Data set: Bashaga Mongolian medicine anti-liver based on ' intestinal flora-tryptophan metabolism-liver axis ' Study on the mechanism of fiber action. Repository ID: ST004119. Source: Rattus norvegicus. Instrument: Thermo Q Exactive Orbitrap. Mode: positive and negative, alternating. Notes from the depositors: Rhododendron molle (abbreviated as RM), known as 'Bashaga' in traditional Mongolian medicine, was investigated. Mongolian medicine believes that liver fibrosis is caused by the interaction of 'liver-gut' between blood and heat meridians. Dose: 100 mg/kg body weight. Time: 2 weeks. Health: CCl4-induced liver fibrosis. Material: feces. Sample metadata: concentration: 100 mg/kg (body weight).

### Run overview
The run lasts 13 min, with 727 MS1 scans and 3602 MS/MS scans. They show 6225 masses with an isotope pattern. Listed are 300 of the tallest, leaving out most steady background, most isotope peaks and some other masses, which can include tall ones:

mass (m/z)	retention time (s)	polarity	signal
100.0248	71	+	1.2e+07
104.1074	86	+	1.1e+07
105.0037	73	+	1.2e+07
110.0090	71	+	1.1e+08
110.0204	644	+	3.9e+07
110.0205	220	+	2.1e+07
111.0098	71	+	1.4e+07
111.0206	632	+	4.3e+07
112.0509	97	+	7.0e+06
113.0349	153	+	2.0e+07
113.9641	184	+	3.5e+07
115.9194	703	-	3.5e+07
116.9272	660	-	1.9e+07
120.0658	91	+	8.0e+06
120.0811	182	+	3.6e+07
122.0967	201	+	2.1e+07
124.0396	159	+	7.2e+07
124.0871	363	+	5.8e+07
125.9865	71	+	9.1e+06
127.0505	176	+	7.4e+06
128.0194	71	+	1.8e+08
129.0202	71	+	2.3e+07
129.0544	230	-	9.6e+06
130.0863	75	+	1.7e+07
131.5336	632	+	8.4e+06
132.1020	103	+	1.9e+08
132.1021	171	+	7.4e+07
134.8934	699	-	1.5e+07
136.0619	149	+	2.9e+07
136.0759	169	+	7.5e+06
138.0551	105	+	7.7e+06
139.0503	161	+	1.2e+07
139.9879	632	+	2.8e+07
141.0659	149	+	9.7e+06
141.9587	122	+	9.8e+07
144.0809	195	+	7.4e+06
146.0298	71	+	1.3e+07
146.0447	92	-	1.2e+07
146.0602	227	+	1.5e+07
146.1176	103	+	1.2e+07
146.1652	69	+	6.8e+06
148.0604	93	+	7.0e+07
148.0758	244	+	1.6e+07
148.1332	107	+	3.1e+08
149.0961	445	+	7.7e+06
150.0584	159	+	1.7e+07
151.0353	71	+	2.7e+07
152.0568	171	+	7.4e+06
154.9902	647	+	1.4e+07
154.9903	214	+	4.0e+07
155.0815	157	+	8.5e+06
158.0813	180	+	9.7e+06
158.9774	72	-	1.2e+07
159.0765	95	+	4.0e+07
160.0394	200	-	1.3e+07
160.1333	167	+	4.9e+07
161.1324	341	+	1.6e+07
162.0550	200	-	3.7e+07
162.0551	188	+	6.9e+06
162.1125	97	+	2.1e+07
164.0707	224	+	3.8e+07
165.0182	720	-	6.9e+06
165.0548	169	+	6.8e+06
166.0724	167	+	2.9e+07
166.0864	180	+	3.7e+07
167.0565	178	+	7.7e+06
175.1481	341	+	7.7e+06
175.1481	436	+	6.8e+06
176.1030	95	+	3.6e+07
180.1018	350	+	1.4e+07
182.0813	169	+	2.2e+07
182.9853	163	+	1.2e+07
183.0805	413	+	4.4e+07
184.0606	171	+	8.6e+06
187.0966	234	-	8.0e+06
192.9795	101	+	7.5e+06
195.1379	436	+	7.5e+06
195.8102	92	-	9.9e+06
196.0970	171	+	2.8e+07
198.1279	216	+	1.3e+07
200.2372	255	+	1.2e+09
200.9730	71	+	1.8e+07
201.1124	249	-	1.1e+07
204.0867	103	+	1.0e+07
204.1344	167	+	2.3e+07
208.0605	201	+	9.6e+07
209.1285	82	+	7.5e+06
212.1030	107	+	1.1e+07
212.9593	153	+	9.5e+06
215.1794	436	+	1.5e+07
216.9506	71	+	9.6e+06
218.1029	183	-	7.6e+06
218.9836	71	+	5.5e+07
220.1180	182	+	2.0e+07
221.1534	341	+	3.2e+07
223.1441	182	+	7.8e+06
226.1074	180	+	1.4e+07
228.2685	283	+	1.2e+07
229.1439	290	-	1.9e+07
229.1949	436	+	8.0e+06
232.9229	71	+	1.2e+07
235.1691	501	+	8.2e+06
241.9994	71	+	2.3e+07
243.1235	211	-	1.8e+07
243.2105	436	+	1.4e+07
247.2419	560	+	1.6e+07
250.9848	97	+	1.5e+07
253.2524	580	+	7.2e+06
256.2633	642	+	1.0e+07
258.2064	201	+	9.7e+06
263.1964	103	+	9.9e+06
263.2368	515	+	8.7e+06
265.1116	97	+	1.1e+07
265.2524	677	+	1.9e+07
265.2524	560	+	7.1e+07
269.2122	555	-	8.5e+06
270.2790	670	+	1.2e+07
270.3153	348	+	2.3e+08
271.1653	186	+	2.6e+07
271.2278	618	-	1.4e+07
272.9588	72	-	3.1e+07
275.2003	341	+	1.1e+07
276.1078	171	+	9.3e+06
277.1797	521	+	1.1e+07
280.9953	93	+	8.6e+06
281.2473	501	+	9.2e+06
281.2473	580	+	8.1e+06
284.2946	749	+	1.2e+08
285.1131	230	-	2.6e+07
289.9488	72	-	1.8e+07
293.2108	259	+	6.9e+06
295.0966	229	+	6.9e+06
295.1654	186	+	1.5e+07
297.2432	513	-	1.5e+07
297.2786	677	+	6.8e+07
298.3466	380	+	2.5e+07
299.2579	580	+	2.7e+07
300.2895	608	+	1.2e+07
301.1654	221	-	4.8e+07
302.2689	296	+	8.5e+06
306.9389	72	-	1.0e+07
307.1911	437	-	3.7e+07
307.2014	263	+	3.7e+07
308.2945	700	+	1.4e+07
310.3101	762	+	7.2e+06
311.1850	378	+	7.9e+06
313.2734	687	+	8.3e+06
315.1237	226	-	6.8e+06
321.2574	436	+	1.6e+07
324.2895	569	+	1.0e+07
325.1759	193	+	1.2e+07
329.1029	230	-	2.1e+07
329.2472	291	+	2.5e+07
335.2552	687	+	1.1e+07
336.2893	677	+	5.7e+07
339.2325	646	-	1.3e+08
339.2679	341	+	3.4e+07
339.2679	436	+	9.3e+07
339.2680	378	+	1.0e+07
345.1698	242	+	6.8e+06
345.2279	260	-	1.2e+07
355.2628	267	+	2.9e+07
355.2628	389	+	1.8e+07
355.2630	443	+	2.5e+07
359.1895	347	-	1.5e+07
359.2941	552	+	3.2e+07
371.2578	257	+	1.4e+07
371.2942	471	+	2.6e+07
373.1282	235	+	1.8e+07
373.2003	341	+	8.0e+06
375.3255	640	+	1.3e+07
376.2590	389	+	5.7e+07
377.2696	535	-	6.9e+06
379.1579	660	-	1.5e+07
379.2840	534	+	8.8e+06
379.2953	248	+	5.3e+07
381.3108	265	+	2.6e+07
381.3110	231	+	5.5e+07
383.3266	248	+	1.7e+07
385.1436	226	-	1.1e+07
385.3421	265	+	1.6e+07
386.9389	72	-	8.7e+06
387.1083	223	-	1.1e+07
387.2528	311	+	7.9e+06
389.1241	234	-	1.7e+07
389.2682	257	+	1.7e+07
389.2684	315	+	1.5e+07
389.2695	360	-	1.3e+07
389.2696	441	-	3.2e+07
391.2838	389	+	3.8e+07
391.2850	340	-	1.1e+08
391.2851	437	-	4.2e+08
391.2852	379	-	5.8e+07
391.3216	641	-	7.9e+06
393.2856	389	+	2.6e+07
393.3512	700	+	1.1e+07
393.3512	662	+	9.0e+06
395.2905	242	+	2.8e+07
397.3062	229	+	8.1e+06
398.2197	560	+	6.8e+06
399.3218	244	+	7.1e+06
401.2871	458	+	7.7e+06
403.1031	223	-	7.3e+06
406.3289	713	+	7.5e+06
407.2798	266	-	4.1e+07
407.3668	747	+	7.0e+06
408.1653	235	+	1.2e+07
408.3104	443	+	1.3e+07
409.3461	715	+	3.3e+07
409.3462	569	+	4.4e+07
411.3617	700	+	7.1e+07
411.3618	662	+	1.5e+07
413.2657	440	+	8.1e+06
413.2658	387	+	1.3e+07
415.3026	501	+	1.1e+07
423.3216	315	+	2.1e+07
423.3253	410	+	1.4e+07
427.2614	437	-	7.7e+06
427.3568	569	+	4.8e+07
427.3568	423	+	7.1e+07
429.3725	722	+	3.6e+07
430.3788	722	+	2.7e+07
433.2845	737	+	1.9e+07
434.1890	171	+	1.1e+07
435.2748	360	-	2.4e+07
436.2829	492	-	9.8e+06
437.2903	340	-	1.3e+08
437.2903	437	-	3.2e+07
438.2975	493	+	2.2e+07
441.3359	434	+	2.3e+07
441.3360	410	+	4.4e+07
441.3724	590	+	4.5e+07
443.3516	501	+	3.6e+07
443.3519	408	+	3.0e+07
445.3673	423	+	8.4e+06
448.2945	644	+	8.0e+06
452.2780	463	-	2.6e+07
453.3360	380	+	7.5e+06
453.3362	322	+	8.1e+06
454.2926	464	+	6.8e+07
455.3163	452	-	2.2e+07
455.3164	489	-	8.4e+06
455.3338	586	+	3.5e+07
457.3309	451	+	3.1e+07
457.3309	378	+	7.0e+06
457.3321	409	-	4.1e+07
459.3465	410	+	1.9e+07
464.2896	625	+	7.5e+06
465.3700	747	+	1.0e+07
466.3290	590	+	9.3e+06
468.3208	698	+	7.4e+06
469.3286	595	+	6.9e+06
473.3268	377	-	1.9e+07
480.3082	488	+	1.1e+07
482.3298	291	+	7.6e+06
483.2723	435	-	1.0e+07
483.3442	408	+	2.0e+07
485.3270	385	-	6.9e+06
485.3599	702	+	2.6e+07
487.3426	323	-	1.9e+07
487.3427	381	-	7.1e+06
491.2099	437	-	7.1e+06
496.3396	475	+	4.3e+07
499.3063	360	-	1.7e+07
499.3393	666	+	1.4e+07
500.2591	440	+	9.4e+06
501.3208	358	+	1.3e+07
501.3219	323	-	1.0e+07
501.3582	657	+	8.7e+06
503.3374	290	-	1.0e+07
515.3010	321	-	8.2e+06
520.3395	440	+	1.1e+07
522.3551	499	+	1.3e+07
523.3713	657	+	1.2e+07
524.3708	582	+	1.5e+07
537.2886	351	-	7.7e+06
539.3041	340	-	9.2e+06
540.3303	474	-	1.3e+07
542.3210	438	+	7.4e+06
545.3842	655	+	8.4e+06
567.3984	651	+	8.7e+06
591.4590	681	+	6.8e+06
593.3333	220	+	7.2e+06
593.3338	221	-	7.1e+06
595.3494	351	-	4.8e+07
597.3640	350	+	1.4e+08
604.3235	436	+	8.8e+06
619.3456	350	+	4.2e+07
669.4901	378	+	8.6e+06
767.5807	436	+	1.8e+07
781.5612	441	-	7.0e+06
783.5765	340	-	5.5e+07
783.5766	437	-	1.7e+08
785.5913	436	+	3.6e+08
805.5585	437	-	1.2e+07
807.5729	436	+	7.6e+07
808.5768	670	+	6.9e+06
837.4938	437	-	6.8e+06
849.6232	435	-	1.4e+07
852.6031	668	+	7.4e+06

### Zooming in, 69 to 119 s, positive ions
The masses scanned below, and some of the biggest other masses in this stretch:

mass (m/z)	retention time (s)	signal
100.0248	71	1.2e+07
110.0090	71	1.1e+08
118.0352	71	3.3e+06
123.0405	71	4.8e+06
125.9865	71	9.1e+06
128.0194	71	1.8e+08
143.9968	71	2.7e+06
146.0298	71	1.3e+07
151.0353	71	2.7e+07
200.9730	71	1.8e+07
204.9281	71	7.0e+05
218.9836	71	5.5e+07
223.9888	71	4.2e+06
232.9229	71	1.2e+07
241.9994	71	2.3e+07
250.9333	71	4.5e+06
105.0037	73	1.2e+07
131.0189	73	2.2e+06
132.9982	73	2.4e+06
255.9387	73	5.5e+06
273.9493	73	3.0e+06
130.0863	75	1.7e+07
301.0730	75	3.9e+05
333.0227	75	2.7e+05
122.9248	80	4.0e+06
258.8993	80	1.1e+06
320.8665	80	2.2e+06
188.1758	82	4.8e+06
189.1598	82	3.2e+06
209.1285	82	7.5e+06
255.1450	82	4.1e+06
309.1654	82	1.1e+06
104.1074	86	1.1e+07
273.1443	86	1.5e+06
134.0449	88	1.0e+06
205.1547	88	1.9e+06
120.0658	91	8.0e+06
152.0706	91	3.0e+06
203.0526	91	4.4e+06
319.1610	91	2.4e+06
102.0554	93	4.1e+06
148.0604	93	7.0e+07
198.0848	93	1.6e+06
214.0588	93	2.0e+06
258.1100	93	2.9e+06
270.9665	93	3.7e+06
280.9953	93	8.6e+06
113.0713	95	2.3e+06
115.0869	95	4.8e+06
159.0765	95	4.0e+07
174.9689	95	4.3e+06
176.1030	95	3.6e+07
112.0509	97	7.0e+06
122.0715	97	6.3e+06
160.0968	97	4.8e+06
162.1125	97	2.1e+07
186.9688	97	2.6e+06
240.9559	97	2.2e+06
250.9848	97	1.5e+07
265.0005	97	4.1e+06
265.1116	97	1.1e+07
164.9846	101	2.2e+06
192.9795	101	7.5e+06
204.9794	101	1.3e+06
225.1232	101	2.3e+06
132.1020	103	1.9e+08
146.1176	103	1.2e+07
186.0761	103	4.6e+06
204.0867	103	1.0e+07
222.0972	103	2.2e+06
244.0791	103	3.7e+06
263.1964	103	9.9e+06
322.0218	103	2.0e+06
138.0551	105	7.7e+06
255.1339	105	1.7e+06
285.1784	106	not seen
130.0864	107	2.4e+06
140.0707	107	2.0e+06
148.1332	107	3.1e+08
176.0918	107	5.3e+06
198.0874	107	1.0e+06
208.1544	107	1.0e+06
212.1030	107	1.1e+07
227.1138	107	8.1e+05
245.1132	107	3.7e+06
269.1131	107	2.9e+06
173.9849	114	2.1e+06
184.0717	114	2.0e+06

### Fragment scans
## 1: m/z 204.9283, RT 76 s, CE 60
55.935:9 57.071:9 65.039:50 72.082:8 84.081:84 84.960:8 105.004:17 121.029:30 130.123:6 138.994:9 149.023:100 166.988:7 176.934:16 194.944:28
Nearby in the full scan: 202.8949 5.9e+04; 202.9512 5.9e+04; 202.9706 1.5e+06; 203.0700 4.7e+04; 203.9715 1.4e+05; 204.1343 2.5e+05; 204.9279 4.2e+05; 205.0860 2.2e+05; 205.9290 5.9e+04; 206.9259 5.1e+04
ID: No annotation. The spectrum may be mixed.

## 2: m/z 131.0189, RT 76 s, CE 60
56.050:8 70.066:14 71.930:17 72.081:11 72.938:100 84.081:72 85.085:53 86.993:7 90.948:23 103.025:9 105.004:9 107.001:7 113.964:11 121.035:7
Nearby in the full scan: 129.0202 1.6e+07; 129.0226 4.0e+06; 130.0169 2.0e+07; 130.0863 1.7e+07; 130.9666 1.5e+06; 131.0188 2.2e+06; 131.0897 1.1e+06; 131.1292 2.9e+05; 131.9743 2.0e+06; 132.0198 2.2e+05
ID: No annotation. The spectrum may be mixed.

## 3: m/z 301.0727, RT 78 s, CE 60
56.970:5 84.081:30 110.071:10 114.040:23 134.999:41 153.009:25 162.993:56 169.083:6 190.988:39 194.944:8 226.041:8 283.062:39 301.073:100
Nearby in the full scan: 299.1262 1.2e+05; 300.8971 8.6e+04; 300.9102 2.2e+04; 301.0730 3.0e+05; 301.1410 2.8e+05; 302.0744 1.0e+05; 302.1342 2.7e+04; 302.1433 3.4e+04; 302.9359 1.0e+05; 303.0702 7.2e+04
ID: Low-mass fragments fit 110.071 C5H8N3+, 84.081 C5H10N+. The spectrum may be mixed.

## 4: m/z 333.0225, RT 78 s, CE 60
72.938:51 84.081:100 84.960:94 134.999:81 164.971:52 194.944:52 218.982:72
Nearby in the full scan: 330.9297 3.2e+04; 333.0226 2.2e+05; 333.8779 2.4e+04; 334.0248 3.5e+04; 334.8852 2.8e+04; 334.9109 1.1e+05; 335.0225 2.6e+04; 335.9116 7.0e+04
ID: Reads as inorganic or metal-containing ion. Confidence 0.65.

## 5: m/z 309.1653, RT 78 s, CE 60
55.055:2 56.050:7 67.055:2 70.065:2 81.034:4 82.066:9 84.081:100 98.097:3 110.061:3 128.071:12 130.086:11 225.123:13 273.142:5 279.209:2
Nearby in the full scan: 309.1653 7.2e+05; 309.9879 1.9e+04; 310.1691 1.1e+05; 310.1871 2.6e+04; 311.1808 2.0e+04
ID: Fragment formulas: 130.086 C6H12NO2+, 128.071 C6H10NO2+, 84.081 C5H10N+, 82.066 C5H8N+. Tentatively fructosyl-lysine, NC(CCCCNCC(=O)C(O)C(O)C(O)CO)C(=O)O (C12H24N2O7, [M+H]+). Confidence 0.69. Likely class: Carboxylic acids and derivatives.
Structure candidates for C12H24N2O7 [M+H]+, most likely first: fructosyl-lysine, NC(CCCCNCC(=O)C(O)C(O)C(O)CO)C(=O)O (0.69); other (0.31)

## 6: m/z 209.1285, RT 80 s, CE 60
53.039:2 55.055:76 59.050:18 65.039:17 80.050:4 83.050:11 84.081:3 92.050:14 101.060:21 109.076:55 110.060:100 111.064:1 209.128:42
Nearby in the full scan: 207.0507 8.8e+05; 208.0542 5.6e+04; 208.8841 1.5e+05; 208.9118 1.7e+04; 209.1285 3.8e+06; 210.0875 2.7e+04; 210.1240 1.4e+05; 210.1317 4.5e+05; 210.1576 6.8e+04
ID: Composition C11H17N2O2+; not identified further. Confidence 0.98. Likely class: Pyridines and derivatives.

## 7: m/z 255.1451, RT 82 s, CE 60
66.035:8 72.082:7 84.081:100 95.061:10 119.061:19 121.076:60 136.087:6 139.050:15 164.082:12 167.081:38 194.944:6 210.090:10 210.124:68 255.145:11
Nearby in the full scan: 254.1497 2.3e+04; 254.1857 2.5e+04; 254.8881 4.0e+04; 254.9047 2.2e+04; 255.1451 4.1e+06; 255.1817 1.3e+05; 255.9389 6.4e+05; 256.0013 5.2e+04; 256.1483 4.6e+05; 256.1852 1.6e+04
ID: Composition C11H19N4O3+; not identified further. Confidence 0.91. Likely class: Carboxylic acids and derivatives.

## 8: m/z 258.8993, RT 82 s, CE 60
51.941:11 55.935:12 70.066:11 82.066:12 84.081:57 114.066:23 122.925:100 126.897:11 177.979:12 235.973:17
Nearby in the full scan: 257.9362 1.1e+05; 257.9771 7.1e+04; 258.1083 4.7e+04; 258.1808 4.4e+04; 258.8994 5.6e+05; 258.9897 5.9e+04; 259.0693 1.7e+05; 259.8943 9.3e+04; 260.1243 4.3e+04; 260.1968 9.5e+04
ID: Not annotated.

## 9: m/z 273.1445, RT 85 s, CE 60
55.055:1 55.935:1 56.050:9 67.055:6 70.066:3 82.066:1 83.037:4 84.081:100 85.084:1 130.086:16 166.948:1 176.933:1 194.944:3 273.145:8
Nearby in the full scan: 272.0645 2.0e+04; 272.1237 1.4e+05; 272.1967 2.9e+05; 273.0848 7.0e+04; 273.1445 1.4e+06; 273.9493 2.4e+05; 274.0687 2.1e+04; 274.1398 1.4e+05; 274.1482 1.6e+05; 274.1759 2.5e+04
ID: Elutes with scan 5, and the two masses fit one molecule, C12H24N2O7, as [M+H]+ there and [M+H-2H2O]+ here. The ion is then C12H21N2O5+.

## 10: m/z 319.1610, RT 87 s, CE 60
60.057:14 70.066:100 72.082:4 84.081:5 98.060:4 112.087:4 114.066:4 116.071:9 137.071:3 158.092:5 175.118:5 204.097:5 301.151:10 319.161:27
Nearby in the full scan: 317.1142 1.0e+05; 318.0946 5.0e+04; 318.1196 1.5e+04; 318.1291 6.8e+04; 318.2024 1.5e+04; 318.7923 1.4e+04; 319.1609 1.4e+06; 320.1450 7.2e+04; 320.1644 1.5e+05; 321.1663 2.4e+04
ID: Likely formula C12H22N4O6 ([M+H]+, ion C12H23N4O6+). Confidence 0.82. Likely class: Carboxylic acids and derivatives.
Structure candidates for C12H22N4O6 [M+H]+, most likely first: Imidazolone A, NC(CCCN=C1NC(=O)C(CC(O)C(O)CO)N1)C(=O)O (0.21); NC1=NC(CC(O)C(O)CO)C(=O)N1CCCC(N)C(=O)O (0.10); NC(CCCN=C1NC(C(=O)O)CC(C(O)CO)N1)C(=O)O (in silico) (0.03); NC(CCCN=C1NCC(C(=O)C(O)C(O)CO)N1)C(=O)O (in silico) (0.03); other (0.63)

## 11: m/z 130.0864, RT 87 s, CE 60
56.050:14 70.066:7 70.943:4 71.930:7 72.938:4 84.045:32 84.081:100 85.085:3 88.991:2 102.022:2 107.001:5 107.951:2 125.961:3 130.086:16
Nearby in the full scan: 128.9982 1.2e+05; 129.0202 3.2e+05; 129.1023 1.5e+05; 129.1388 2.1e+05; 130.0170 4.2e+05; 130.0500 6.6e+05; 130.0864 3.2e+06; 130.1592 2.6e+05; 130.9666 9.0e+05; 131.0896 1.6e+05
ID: Peaks explained: 84.081 C5H10N+, 84.045 C4H6NO+, 70.066 C4H8N+, 56.050 C3H6N+. Composition C6H12NO2+; not identified further. Confidence 1.00. Likely class: Carboxylic acids and derivatives. Possibly formed in the source.

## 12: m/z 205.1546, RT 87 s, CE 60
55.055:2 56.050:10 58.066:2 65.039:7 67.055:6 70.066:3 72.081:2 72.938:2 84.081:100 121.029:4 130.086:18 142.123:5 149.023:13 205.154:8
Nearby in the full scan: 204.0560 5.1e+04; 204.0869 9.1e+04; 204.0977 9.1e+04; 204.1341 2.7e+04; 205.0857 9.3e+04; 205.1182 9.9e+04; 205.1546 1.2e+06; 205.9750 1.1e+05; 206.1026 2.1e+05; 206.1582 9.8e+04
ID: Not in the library, but it fragments like N-Methyllysine (CNCCCCC(N)C(=O)O) offset by +44.0262 = +C2H4O. Likely C9H20N2O3, observed as [M+H]+. Treat the relationship as a lead only.

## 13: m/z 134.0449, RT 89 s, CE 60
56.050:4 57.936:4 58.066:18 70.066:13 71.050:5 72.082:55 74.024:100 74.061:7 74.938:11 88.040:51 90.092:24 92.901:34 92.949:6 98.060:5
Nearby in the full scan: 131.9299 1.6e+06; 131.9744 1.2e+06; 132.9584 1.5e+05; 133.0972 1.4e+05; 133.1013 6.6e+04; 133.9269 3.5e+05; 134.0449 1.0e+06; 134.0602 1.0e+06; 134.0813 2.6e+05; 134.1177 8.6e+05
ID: Peaks explained: 88.040 C3H6NO2+, 74.024 C2H4NO2+, 56.050 C3H6N+. Best structure, with high confidence: Aspartic acid, NC(CC(=O)O)C(=O)O (C4H7NO4, [M+H]+). Confidence 0.94.
Structure candidates for C4H7NO4 [M+H]+, most likely first: Aspartic acid, NC(CC(=O)O)C(=O)O (0.94); other (0.06)

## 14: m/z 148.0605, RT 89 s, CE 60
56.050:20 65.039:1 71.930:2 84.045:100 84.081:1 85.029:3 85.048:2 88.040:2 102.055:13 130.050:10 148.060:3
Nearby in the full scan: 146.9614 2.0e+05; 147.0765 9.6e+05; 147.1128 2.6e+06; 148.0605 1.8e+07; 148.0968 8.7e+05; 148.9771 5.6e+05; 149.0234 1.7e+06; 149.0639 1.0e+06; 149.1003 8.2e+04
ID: Best structure, with high confidence: glutamic acid, NC(CCC(=O)O)C(=O)O (C5H9NO4, [M+H]+). Confidence 0.93. Likely class: Carboxylic acids and derivatives.
Structure candidates for C5H9NO4 [M+H]+, most likely first: glutamic acid, NC(CCC(=O)O)C(=O)O (0.93); other (0.07)

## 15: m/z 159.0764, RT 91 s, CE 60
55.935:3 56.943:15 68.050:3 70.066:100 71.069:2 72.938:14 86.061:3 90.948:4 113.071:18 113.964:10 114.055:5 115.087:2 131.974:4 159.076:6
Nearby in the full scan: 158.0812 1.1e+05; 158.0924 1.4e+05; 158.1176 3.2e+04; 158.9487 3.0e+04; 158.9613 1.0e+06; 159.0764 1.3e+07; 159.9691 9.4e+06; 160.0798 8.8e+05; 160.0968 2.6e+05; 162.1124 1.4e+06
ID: Composition C6H11N2O3+; not identified further. Confidence 1.00. Likely class: Carboxylic acids and derivatives.

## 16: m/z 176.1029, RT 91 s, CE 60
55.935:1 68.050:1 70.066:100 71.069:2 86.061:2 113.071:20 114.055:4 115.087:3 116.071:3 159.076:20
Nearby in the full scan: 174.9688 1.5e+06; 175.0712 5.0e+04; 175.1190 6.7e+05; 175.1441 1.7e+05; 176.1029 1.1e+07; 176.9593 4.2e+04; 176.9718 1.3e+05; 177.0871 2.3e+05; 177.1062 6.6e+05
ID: Fragment formulas: 113.071 C5H9N2O+, 70.066 C4H8N+. [M+H]+ of Citrulline (C6H13N3O3); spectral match. N=C(O)NCCCC(N)C(=O)O. Belongs to Organic acids and derivatives > Carboxylic acids and derivatives.

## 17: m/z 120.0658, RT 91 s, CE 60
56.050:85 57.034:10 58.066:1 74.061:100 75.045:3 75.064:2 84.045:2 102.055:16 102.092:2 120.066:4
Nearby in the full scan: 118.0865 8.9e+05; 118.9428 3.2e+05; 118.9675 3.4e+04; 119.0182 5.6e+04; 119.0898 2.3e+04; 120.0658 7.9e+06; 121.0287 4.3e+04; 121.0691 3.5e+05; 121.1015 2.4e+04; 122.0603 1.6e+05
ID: Assigned ions: 74.061 C3H8NO+, 56.050 C3H6N+. Likely formula C4H9NO3 ([M+H]+, ion C4H10NO3+). Confidence 1.00. Likely class: Carboxylic acids and derivatives.
Structure candidates for C4H9NO3 [M+H]+, most likely first: threonine, CC(O)C(N)C(=O)O (0.16); other (0.84)

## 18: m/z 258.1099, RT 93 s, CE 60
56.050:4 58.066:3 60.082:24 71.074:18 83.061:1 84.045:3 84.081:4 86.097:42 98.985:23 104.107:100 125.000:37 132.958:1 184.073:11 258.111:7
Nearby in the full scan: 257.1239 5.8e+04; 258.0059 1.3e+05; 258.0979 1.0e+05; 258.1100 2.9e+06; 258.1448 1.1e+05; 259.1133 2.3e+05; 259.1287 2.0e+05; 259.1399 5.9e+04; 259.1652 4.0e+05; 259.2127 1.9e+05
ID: Putatively Glycero-3-phosphocholine (C8H20NO6P, [M+H]+): C[N+](C)(C)CCOP(=O)([O-])OCC(O)CO. Belongs to Lipids and lipid-like molecules > Glycerophospholipids.

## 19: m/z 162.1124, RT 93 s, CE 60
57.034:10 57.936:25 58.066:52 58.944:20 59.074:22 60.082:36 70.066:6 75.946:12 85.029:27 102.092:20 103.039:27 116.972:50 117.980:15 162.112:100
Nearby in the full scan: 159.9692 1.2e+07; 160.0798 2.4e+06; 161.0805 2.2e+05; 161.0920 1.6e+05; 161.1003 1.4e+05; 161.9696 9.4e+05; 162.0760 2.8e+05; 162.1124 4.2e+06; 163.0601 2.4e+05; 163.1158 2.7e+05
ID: Assigned ions: 103.039 C4H7O3+, 102.092 C5H12NO+, 85.029 C4H5O2+, 60.082 C3H10N+, 58.066 C3H8N+, 57.034 C3H5O+. Composition C7H16NO3+; not identified further. Confidence 1.00.

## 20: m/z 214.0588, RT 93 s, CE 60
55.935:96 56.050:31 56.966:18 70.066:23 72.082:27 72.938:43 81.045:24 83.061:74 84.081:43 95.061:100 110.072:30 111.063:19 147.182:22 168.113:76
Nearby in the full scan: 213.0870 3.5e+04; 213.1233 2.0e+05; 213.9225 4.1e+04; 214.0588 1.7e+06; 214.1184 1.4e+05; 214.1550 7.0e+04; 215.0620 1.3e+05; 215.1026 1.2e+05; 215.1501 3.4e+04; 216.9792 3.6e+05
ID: Comes out with scan 16, and the two masses fit one molecule, C6H13N3O3, as [M+H]+ there and [M+K]+ here. The ion is then C6H13KN3O3+.
Structure candidates for C6H13N3O3 [M+K]+, most likely first: Citrulline, NC(=O)NCCCC(N)C(=O)O (0.41); other (0.59)

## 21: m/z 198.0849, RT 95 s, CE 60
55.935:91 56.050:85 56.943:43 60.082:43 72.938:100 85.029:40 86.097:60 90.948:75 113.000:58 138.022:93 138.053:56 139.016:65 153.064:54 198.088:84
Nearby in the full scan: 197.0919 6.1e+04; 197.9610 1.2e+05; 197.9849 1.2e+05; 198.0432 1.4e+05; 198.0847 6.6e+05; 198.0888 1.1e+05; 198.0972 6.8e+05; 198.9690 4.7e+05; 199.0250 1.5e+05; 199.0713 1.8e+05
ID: Appears at about the same time as scan 16, and together they fit one molecule, C6H13N3O3, as [M+H]+ there and [M+Na]+ here. Without that clue: Mass differences fit CH3NO to 153.064. Low-mass fragments fit 85.029 C4H5O2+. The spectrum may be mixed.

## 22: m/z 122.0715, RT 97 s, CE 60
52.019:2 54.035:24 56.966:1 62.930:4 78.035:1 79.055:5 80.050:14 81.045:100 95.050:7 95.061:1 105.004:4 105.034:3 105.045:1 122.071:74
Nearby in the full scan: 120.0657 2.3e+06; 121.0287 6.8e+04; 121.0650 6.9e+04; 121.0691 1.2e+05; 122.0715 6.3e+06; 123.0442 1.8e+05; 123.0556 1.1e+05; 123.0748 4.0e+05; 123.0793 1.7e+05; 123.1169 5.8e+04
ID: Composition C6H8N3+; not identified further. Confidence 1.00.

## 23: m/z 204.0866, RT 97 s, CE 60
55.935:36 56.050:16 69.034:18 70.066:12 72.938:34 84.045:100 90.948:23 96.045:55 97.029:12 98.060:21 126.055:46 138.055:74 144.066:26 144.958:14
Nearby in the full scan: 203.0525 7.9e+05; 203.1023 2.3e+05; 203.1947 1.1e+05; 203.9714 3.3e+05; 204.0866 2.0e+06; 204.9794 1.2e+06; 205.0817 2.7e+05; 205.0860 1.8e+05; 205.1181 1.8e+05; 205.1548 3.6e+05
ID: Composition C8H14NO5+; not identified further. Confidence 1.00.

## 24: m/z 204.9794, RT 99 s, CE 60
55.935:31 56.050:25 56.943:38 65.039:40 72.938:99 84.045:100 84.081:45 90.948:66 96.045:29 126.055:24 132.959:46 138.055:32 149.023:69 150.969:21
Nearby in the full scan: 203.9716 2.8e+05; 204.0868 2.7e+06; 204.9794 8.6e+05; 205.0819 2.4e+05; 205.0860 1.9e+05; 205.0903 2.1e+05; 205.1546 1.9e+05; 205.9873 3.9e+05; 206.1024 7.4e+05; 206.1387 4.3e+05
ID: Likely iron adduct ion: FeC5H9O5+. Confidence 0.93. The spectrum may be mixed.

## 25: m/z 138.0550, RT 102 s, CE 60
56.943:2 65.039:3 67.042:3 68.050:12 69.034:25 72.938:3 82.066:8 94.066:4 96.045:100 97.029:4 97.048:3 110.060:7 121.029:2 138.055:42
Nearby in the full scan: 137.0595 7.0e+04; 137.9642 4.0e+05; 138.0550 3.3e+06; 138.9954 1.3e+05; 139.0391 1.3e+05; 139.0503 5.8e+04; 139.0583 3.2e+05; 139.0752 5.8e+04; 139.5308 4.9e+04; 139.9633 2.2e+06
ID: Appears at about the same time as scan 23, which has this ion among its fragments, so it may be a piece broken off in the ion source. From this scan alone: Fragment formulas: 96.045 C5H6NO+, 69.034 C4H5O+. Composition C7H8NO2+; not identified further. Confidence 1.00.

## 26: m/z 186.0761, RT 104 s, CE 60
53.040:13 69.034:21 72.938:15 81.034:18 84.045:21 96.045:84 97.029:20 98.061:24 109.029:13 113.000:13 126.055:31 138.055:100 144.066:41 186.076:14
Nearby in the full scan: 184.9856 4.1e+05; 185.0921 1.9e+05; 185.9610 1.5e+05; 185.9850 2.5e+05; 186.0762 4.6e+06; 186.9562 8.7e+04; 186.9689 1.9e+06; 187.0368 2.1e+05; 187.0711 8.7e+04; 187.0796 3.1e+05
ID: Fragment formulas: 138.055 C7H8NO2+, 96.045 C5H6NO+. Likely formula C8H15NO6 ([M+H-2H2O]+, ion C8H12NO4+). Confidence 0.74.
Structure candidates, most likely first: N-acetylglucosamine, CC(=O)NC1C(O)OC(CO)C(O)C1O as [M+H-2H2O]+ (0.27); CC(=O)NC1C2OCC(O2)C(O)C1O as [M+H-H2O]+ (0.17); N-Acetyl-D-Mannosamine, CC(=O)NC(C=O)C(O)C(O)C(O)CO as [M+H-2H2O]+ (0.13); CC(=O)NC1=CC(O)C(CO)OC1O as [M+H-H2O]+ (0.04); other (0.39)

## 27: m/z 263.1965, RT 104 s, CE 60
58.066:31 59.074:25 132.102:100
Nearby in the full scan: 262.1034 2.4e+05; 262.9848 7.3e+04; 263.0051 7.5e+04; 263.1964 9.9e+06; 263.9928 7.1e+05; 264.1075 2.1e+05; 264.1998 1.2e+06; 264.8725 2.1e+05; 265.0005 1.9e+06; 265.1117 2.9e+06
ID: Composition C12H27N2O4+; not identified further. Confidence 1.00.

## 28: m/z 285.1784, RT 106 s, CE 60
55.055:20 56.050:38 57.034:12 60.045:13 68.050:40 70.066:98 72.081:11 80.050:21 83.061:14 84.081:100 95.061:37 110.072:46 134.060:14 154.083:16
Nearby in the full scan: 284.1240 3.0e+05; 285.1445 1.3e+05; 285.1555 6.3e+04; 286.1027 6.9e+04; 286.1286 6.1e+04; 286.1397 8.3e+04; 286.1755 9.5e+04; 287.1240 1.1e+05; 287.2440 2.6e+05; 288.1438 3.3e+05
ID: Composition C12H26N2NaO4+; not identified further. This ion alone may not settle the call. Confidence 0.98.

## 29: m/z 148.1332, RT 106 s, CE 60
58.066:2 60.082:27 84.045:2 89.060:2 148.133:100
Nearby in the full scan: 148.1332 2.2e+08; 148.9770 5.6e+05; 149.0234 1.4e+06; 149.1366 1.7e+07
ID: Composition C7H18NO2+; not identified further. Confidence 1.00. Likely class: Organonitrogen compounds.
Structure candidates for C7H18NO2 [M]+, most likely first: 2-(2-hydroxyethoxy)ethyl-trimethylazanium, C[N+](C)(C)CCOCCO (0.14); CC(O)C(O)C[N+](C)(C)C (in silico) (0.08); 2,4-dihydroxybutyl(trimethyl)azanium, C[N+](C)(C)CC(O)CCO (0.05); other (0.73)

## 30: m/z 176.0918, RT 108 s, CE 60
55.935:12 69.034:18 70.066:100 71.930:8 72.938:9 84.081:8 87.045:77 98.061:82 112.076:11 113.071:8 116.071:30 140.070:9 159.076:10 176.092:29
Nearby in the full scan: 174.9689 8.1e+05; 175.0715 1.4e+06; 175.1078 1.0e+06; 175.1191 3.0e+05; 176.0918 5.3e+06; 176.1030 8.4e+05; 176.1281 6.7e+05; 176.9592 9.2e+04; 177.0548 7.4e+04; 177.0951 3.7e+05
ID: Fragment formulas: 98.061 C5H8NO+, 70.066 C4H8N+. Likely formula C7H13NO4 ([M+H]+, ion C7H14NO4+). Confidence 0.97. Likely class: Carboxylic acids and derivatives.
Structure candidates for C7H13NO4 [M+H]+, most likely first: Spermidic acid, O=C(O)CCCNCCC(=O)O (0.39); other (0.61)

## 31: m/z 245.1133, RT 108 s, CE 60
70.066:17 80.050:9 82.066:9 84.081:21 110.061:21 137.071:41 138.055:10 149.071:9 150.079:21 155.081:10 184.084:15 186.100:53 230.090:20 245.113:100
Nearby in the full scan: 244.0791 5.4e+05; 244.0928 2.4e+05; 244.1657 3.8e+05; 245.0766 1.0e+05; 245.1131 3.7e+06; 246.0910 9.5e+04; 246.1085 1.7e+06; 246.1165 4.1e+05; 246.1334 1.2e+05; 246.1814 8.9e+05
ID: Best structure, with high confidence: palythine, COC1C(=N)CC(O)(CO)CC1=NCC(=O)O (C10H16N2O5, [M+H]+). Confidence 0.91. Likely class: Carboxylic acids and derivatives.
Structure candidates for C10H16N2O5 [M+H]+, most likely first: palythine, COC1C(=N)CC(O)(CO)CC1=NCC(=O)O (0.91); other (0.09)

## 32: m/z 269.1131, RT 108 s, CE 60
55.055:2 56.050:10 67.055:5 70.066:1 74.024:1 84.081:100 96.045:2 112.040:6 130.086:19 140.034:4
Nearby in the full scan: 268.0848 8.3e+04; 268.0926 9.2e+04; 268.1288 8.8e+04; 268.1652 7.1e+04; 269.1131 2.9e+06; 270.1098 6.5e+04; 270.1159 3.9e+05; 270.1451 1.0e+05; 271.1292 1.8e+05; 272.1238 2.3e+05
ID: Fragments: 130.086 C6H12NO2+, 84.081 C5H10N+, 56.050 C3H6N+. Composition C12H17N2O5+; not identified further. Confidence 1.00. Likely class: Carboxylic acids and derivatives.

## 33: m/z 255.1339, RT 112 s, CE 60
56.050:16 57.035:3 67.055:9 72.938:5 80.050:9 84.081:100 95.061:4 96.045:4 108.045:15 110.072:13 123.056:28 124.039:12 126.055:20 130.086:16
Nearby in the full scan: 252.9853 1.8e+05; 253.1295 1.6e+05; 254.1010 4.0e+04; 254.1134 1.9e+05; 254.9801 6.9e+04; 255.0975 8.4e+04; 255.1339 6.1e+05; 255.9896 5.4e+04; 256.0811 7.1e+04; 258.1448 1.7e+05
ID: Composition C12H19N2O4+; not identified further. Confidence 1.00. Likely class: Carboxylic acids and derivatives.
Structure candidates, most likely first: NC(CCCC[n+]1cc(O)cc(CO)c1)C(=O)O as [M]+ (0.12); Pyridosine, Cc1cc(=O)c(O)cn1CCCCC(N)C(=O)O as [M+H]+ (0.10); Cc1c(O)c(=O)ccn1CCCCC(N)C(=O)O as [M+H]+ (0.04); other (0.74)

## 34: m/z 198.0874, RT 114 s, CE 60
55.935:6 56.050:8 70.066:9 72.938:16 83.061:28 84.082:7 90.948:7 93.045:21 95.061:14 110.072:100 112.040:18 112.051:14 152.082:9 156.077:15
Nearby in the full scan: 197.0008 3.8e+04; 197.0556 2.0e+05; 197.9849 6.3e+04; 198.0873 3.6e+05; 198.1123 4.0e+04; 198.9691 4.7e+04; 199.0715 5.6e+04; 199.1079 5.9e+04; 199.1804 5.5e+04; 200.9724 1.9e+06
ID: Tentative: N-Acetylhistidine (C8H11N3O3, [M+H]+), CC(=O)NC(Cc1c[nH]cn1)C(=O)O, or a close isomer. Class: Carboxylic acids and derivatives.

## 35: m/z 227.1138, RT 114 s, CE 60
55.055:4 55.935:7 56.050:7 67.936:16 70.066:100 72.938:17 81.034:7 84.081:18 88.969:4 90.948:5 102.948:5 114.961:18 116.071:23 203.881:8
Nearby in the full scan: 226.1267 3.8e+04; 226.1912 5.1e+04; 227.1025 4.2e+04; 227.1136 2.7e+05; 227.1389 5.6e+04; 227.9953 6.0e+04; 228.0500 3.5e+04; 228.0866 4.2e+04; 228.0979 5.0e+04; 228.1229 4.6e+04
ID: Fragments: 116.071 C5H10NO2+, 70.066 C4H8N+. Composition C9H15N4O3+; not identified further. Confidence 0.90.
Structure candidates for C9H14N4O3 [M+H]+, most likely first: 1-(azetidin-1-yl)-3-(2-nitroimidazol-1-yl)propan-2-ol, O=[N+]([O-])c1nccn1CC(O)CN1CCC1 (0.17); Nimorazole, O=[N+]([O-])c1cncn1CCN1CCOCC1 (0.11); CC1CN1CC(O)Cn1ccnc1[N+](=O)[O-] (0.03); other (0.69)

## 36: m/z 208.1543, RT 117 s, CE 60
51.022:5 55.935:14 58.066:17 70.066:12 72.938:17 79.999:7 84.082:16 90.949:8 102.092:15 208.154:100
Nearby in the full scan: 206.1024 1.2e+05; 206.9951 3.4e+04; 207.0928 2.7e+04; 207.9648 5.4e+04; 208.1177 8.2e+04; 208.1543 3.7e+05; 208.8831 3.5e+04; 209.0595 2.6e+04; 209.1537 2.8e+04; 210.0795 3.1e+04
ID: Composition C9H22NO4+; not identified further. Confidence 0.92.

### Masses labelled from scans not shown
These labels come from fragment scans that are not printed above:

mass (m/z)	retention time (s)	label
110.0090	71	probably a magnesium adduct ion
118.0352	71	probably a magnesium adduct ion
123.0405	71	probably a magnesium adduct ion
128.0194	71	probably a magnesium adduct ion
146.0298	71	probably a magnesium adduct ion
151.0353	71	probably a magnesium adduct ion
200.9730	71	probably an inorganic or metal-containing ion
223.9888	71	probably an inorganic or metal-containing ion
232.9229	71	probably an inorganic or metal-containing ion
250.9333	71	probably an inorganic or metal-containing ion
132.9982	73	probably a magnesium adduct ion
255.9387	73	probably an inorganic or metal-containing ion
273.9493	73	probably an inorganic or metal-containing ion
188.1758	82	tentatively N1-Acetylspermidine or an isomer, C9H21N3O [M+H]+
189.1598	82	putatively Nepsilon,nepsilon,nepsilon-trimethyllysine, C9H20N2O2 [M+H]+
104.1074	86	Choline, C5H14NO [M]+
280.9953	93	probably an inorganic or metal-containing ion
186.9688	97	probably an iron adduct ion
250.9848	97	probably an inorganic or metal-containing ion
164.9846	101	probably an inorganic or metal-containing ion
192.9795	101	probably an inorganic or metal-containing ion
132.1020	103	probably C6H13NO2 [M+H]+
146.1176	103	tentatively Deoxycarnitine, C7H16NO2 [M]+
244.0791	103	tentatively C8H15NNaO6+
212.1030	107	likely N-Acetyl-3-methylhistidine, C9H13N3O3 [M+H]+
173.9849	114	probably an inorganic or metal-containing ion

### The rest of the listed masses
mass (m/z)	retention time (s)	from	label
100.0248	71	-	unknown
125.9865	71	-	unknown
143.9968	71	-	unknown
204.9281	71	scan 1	unknown
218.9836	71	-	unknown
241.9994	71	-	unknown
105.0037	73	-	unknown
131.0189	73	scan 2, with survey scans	probably an isotope peak of 128.0194
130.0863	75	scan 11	C6H12NO2+
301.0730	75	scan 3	unknown
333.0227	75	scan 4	probably an inorganic or metal-containing ion
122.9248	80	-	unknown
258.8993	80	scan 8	unknown
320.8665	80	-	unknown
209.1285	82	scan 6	C11H17N2O2+
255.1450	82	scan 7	C11H19N4O3+
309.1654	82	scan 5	tentatively fructosyl-lysine, C12H24N2O7 [M+H]+
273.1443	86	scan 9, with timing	probably [M+H-2H2O]+ of the molecule that gives 309.1654 (tentatively fructosyl-lysine)
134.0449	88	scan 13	Aspartic acid, C4H7NO4 [M+H]+
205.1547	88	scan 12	probably C9H20N2O3 [M+H]+
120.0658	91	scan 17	probably C4H9NO3 [M+H]+
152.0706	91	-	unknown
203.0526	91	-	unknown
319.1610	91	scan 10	probably C12H22N4O6 [M+H]+
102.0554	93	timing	probably an in-source fragment of the molecule that gives 148.0604 (glutamic acid)
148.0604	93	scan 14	glutamic acid, C5H9NO4 [M+H]+
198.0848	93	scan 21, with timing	probably [M+Na]+ of the molecule that gives 176.1030 (putatively Citrulline)
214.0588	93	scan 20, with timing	probably [M+K]+ of the molecule that gives 176.1030 (putatively Citrulline)
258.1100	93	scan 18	putatively Glycero-3-phosphocholine, C8H20NO6P [M+H]+
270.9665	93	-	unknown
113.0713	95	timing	probably an in-source fragment of the molecule that gives 176.1030 (putatively Citrulline)
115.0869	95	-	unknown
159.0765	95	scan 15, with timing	probably [M+H-NH3]+ of the molecule that gives 176.1030 (putatively Citrulline)
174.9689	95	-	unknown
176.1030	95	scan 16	putatively Citrulline, C6H13N3O3 [M+H]+
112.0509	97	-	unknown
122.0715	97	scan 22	C6H8N3+
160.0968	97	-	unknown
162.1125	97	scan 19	C7H16NO3+
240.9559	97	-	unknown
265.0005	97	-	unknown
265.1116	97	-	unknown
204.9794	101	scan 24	probably an iron adduct ion
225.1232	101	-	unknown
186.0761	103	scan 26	probably C8H15NO6 [M+H-2H2O]+
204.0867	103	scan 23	C8H14NO5+
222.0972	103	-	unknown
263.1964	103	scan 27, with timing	probably [2M+H]+ of the molecule that gives 132.1020 (C6H13NO2)
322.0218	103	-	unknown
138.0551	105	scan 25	C7H8NO2+
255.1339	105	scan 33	C12H19N2O4+
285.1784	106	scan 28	probably C12H26N2NaO4+ (not in the survey scan, so doubtful)
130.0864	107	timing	probably an in-source fragment of the molecule that gives 269.1131 (C12H17N2O5+)
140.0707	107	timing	probably [M+H-2H2O]+ of the molecule that gives 176.0918 (C7H13NO4)
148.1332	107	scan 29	C7H18NO2+
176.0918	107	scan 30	probably C7H13NO4 [M+H]+
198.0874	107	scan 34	tentatively N-Acetylhistidine or an isomer, C8H11N3O3 [M+H]+
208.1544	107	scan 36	C9H22NO4+
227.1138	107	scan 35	C9H15N4O3+
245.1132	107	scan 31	palythine, C10H16N2O5 [M+H]+
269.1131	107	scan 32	C12H17N2O5+
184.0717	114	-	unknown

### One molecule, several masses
- At 82 s, 2 masses probably come from one molecule, tentatively fructosyl-lysine (C12H24N2O7): 309.1654 [M+H]+ and 273.1443 [M+H-2H2O]+.
- At 93 s, 2 masses probably come from one molecule, glutamic acid (C5H9NO4): 148.0604 [M+H]+ and 102.0554 fragment.
- At 95 s, 5 masses probably come from one molecule, putatively Citrulline (C6H13N3O3): 176.1030 [M+H]+, 198.0848 [M+Na]+, 214.0588 [M+K]+, 159.0765 [M+H-NH3]+ and 113.0713 fragment.
- At 103 s, 2 masses probably come from one molecule, C6H13NO2: 132.1020 [M+H]+ and 263.1964 [2M+H]+.
- At 107 s, 2 masses probably come from one molecule, C7H13NO4: 176.0918 [M+H]+ and 140.0707 [M+H-2H2O]+.